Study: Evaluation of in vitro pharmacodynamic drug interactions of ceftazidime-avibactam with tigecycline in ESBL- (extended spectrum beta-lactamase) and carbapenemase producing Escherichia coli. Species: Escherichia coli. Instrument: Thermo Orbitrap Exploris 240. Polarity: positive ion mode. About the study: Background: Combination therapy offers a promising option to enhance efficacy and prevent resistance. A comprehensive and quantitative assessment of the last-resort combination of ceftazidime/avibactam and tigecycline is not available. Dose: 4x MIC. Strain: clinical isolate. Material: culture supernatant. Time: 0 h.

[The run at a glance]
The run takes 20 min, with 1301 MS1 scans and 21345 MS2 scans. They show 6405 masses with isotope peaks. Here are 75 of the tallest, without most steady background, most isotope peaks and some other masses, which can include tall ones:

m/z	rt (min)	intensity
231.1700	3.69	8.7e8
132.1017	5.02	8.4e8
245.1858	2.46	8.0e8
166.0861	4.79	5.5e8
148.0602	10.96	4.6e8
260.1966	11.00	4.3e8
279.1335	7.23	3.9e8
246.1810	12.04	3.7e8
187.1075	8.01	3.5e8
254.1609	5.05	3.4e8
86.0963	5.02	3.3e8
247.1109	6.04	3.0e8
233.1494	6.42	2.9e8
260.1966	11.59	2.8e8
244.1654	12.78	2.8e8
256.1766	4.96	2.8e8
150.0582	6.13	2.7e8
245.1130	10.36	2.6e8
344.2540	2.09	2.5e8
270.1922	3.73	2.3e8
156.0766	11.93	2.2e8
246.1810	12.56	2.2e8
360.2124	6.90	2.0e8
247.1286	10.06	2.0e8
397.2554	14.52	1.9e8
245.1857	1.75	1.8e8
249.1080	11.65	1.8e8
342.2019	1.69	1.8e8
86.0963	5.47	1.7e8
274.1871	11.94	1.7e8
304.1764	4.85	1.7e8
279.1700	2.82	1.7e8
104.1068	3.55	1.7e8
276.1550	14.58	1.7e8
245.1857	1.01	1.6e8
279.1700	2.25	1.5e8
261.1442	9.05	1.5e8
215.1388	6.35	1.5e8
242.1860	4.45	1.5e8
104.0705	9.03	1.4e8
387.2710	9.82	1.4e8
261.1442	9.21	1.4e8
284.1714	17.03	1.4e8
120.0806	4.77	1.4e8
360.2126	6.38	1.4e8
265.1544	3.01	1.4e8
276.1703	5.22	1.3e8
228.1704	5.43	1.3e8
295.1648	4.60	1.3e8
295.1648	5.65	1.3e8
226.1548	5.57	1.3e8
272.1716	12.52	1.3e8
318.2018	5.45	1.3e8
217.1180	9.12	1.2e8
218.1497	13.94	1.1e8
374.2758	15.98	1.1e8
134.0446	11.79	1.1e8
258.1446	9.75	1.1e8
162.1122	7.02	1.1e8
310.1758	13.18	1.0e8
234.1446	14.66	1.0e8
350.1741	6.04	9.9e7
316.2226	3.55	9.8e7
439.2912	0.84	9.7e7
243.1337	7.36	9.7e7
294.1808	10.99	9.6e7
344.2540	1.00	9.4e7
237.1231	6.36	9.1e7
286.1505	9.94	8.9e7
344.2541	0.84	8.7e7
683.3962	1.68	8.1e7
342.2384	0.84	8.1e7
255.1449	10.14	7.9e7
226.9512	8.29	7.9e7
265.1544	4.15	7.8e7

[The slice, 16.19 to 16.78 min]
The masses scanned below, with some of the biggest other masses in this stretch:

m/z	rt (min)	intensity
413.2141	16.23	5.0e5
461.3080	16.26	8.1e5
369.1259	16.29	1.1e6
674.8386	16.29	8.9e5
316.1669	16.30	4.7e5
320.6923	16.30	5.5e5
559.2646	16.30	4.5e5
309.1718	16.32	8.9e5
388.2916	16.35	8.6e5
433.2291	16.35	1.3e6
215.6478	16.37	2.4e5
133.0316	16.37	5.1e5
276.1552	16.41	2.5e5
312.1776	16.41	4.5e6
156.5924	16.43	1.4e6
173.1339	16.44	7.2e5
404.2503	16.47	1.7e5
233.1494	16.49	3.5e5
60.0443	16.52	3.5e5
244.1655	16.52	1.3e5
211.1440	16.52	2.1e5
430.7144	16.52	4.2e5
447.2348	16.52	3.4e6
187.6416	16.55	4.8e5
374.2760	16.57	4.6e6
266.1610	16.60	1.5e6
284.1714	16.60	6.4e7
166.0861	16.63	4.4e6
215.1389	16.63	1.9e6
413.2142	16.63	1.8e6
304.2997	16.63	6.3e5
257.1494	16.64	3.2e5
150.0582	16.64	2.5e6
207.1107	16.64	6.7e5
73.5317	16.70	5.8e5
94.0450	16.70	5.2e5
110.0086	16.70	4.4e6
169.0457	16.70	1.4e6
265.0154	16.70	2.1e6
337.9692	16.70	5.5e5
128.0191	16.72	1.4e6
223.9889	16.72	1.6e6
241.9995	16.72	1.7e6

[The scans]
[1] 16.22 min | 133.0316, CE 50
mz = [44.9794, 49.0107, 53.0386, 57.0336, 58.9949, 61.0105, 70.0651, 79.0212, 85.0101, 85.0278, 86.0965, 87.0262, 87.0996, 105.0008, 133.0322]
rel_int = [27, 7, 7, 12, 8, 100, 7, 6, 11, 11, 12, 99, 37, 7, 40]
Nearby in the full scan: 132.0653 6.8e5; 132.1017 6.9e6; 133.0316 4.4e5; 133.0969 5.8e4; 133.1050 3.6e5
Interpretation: Neutral losses: CH2O2 to 87.0262. By mass alone: 57.0336 C3H5O+, 53.0386 C4H5+. The spectrum may be mixed.

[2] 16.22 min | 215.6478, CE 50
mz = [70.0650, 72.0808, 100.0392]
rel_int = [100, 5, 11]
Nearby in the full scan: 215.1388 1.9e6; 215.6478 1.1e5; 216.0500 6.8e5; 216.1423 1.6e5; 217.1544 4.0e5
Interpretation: Not annotated. The spectrum may be mixed.

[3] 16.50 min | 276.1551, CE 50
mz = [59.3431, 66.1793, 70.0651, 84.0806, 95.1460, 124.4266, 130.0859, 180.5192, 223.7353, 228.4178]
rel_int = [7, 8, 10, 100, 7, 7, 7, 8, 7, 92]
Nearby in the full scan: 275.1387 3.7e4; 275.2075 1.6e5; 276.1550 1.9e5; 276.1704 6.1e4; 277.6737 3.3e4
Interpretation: Tentatively lysylglutamic acid, NCCCCC(N)C(=O)NC(CCC(=O)O)C(=O)O or a related isomer (C11H21N3O5, [M+H]+). (p = 0.53). Likely class: Carboxylic acids and derivatives.
Peak assignments: 70.0651 C4H8N+ | 84.0806 C5H10N+ | 130.0859 C6H12NO2+

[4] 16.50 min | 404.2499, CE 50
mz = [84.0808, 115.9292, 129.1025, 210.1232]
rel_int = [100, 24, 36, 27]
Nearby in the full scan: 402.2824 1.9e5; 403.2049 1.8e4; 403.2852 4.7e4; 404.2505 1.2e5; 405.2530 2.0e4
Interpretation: Tentatively lysylglutamyllysine, NCCCCC(N)C(=O)NC(CCC(=O)O)C(=O)NC(CCCCN)C(=O)O or a related isomer (C17H33N5O6, [M+H]+). (p = 0.60). Likely class: Polypeptides. This scan alone may not settle the call.
Peak assignments: 84.0808 C5H10N+ | 129.1025 C6H13N2O+ | 210.1232 C10H16N3O2+

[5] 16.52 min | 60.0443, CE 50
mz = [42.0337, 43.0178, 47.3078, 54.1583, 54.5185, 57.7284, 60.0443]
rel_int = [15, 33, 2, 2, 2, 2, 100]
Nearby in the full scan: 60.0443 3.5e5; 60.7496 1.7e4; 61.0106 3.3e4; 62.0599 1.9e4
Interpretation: Likely Acetamide, CC(N)=O (C2H5NO, [M+H]+). (p = 0.80).
Candidates for C2H5NO [M+H]+, with the chance of each: Acetamide, CC(N)=O 80% | something else 20%
Peak assignments: 42.0337 C2H4N+ | 43.0178 C2H3O+ | 60.0443 C2H6NO+ (precursor)

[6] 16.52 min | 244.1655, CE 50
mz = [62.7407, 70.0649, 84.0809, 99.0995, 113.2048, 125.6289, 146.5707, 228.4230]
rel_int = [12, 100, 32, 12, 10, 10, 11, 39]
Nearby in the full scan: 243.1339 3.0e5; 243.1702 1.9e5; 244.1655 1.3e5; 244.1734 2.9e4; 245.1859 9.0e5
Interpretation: Tentative composition C11H22N3O3+. (p = 0.64).
Candidates for C11H21N3O3 [M+H]+, with the chance of each: prolyllysine, NCCCCC(NC(=O)C1CCCN1)C(=O)O 10% | something else 90%
Peak assignments: 70.0649 C4H8N+ | 84.0809 C5H10N+

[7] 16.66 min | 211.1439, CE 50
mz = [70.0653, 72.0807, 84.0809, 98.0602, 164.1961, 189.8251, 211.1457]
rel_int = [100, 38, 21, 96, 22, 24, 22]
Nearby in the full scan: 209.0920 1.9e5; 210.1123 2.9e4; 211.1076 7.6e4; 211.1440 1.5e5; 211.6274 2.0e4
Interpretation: Ion formula C11H19N2O2+; adduct and structure open. (p = 1.00).
Peak assignments: 70.0653 C4H8N+ | 72.0807 C4H10N+ | 84.0809 C5H10N+ | 98.0602 C5H8NO+ | 211.1457 C11H19N2O2+ (precursor)

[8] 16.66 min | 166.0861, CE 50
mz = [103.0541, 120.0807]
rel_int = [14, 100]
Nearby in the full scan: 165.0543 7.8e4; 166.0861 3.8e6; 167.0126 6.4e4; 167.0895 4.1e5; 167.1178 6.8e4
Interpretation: Neutral formula C9H11NO2 ([M+H]+); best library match Phenylalanine, SMILES NC(Cc1ccccc1)C(=O)O.
Peak assignments: 103.0541 C8H7+ | 120.0807 C8H10N+

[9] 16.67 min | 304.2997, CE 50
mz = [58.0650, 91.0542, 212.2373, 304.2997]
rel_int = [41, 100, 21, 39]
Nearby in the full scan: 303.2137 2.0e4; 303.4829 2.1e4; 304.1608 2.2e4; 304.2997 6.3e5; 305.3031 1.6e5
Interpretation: Ion formula C21H38N+; adduct and structure open. (p = 1.00). Likely class: Benzene and substituted derivatives.
Peak assignments: 58.0650 C3H8N+ | 91.0542 C7H7+ | 212.2373 C14H30N+ | 304.2997 C21H38N+ (precursor)

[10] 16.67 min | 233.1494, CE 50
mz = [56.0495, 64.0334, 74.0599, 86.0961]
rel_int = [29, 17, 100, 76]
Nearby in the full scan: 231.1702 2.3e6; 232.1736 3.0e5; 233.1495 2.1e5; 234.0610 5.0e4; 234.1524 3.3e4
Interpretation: Likely formula C10H20N2O4 ([M+H]+, ion C10H21N2O4+). (p = 0.99). Likely class: Carboxylic acids and derivatives.
Candidates for C10H20N2O4 [M+H]+, with the chance of each: Threonylleucine, CC(C)CC(NC(=O)C(N)C(C)O)C(=O)O 11% | Thr-Ile, CCC(C)C(NC(=O)C(N)C(C)O)C(=O)O 5% | something else 84%
Peak assignments: 56.0495 C3H6N+ | 74.0599 C3H8NO+ | 86.0961 C5H12N+

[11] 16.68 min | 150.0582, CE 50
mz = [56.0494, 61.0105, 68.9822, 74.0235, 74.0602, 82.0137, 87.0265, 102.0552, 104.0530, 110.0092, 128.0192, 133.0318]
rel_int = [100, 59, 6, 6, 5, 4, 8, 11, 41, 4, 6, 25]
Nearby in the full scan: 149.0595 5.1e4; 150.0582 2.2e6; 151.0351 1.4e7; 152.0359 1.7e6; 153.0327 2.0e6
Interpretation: [M+H]+, C5H11NO2S, CSCCC(N)C(=O)O, Methionine [level 2].
Peak assignments: 56.0494 C3H6N+ | 61.0105 C2H5S+ | 74.0235 C2H4NO2+ | 74.0602 C3H8NO+ | 87.0265 C4H7S+ | 102.0552 C4H8NO2+ | 104.0530 C4H10NS+ | 133.0318 C5H9O2S+

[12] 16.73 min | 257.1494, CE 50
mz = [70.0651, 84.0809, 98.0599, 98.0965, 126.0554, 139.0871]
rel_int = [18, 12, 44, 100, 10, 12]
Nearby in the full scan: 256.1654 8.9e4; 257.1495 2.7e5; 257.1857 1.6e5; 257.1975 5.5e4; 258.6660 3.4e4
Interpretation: Ion formula C12H21N2O4+; adduct and structure open. (p = 0.99). Likely class: Carboxylic acids and derivatives.
Peak assignments: 70.0651 C4H8N+ | 84.0809 C5H10N+ | 98.0599 C5H8NO+ | 98.0965 C6H12N+ | 126.0554 C6H8NO2+ | 139.0871 C7H11N2O+

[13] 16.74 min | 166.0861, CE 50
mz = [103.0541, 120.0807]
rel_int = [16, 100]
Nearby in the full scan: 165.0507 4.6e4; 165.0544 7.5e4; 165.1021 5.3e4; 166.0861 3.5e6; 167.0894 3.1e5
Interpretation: C9H11NO2, seen as [M+H]+. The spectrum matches Phenylalanine, NC(Cc1ccccc1)C(=O)O (MSI level 2). A positional isomer or stereoisomer could give the same spectrum.
Peak assignments: 103.0541 C8H7+ | 120.0807 C8H10N+

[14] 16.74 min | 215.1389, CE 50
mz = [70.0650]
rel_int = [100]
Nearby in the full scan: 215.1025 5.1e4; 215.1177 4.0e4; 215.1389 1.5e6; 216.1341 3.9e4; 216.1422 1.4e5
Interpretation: Likely formula C10H18N2O3 ([M+H]+, ion C10H19N2O3+). (p = 0.99). Likely class: Carboxylic acids and derivatives.
Candidates for C10H18N2O3 [M+H]+, with the chance of each: H-Pro-Val-OH, CC(C)C(NC(=O)C1CCCN1)C(=O)O 41% | something else 59%
Peak assignments: 70.0650 C4H8N+

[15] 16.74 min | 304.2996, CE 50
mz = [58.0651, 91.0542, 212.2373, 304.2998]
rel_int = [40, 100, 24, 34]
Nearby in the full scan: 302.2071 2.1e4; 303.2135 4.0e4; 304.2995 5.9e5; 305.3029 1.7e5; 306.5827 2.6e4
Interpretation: Benzododecinium, CCCCCCCCCCCC[N+](C)(C)Cc1ccccc1 or a close isomer (C21H38N, [M]+). (p = 0.97). Likely class: Benzene and substituted derivatives.
Peak assignments: 58.0651 C3H8N+ | 91.0542 C7H7+ | 212.2373 C14H30N+ | 304.2998 C21H38N+ (precursor)

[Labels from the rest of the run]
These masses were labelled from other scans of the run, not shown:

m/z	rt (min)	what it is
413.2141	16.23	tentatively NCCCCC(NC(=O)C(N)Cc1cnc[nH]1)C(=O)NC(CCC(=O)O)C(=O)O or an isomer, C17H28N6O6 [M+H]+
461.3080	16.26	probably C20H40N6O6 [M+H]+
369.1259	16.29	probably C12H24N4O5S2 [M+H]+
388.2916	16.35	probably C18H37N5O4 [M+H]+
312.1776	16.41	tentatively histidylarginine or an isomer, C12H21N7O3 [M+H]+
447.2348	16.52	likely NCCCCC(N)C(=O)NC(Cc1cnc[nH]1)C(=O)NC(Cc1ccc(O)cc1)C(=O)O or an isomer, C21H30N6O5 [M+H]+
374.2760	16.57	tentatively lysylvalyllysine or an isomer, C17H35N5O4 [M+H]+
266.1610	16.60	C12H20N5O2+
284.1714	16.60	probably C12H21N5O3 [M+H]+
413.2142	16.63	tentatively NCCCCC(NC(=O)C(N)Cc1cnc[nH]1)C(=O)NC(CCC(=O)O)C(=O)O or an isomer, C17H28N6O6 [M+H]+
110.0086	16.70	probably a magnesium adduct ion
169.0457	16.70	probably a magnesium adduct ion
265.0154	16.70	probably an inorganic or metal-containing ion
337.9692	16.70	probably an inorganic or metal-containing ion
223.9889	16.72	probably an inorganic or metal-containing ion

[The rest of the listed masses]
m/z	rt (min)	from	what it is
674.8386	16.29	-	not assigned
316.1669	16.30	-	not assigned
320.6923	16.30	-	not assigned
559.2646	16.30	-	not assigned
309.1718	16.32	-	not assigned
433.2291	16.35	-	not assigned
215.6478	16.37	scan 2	not assigned
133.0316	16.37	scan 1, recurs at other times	not assigned (perhaps background, or a peak's tail)
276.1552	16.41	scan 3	tentatively lysylglutamic acid or an isomer, C11H21N3O5 [M+H]+
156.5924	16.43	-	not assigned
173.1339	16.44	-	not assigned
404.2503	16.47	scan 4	tentatively lysylglutamyllysine or an isomer, C17H33N5O6 [M+H]+
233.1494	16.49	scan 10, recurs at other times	probably C10H20N2O4 [M+H]+ (perhaps background, or a peak's tail)
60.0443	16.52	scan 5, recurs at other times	likely Acetamide, C2H5NO [M+H]+ (perhaps background, or a peak's tail)
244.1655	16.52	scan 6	tentatively C11H22N3O3+
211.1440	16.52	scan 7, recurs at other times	C11H19N2O2+ (perhaps background, or a peak's tail)
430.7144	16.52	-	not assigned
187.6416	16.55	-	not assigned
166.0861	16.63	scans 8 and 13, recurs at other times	putatively Phenylalanine, C9H11NO2 [M+H]+ (perhaps background, or a peak's tail)
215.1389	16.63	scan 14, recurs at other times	probably C10H18N2O3 [M+H]+ (perhaps background, or a peak's tail)
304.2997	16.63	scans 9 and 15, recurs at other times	Benzododecinium or an isomer, C21H38N [M]+, usually a lab contaminant (perhaps background, or a peak's tail)
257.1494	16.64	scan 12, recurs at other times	C12H21N2O4+ (perhaps background, or a peak's tail)
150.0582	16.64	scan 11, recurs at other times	putatively Methionine, C5H11NO2S [M+H]+ (perhaps background, or a peak's tail)
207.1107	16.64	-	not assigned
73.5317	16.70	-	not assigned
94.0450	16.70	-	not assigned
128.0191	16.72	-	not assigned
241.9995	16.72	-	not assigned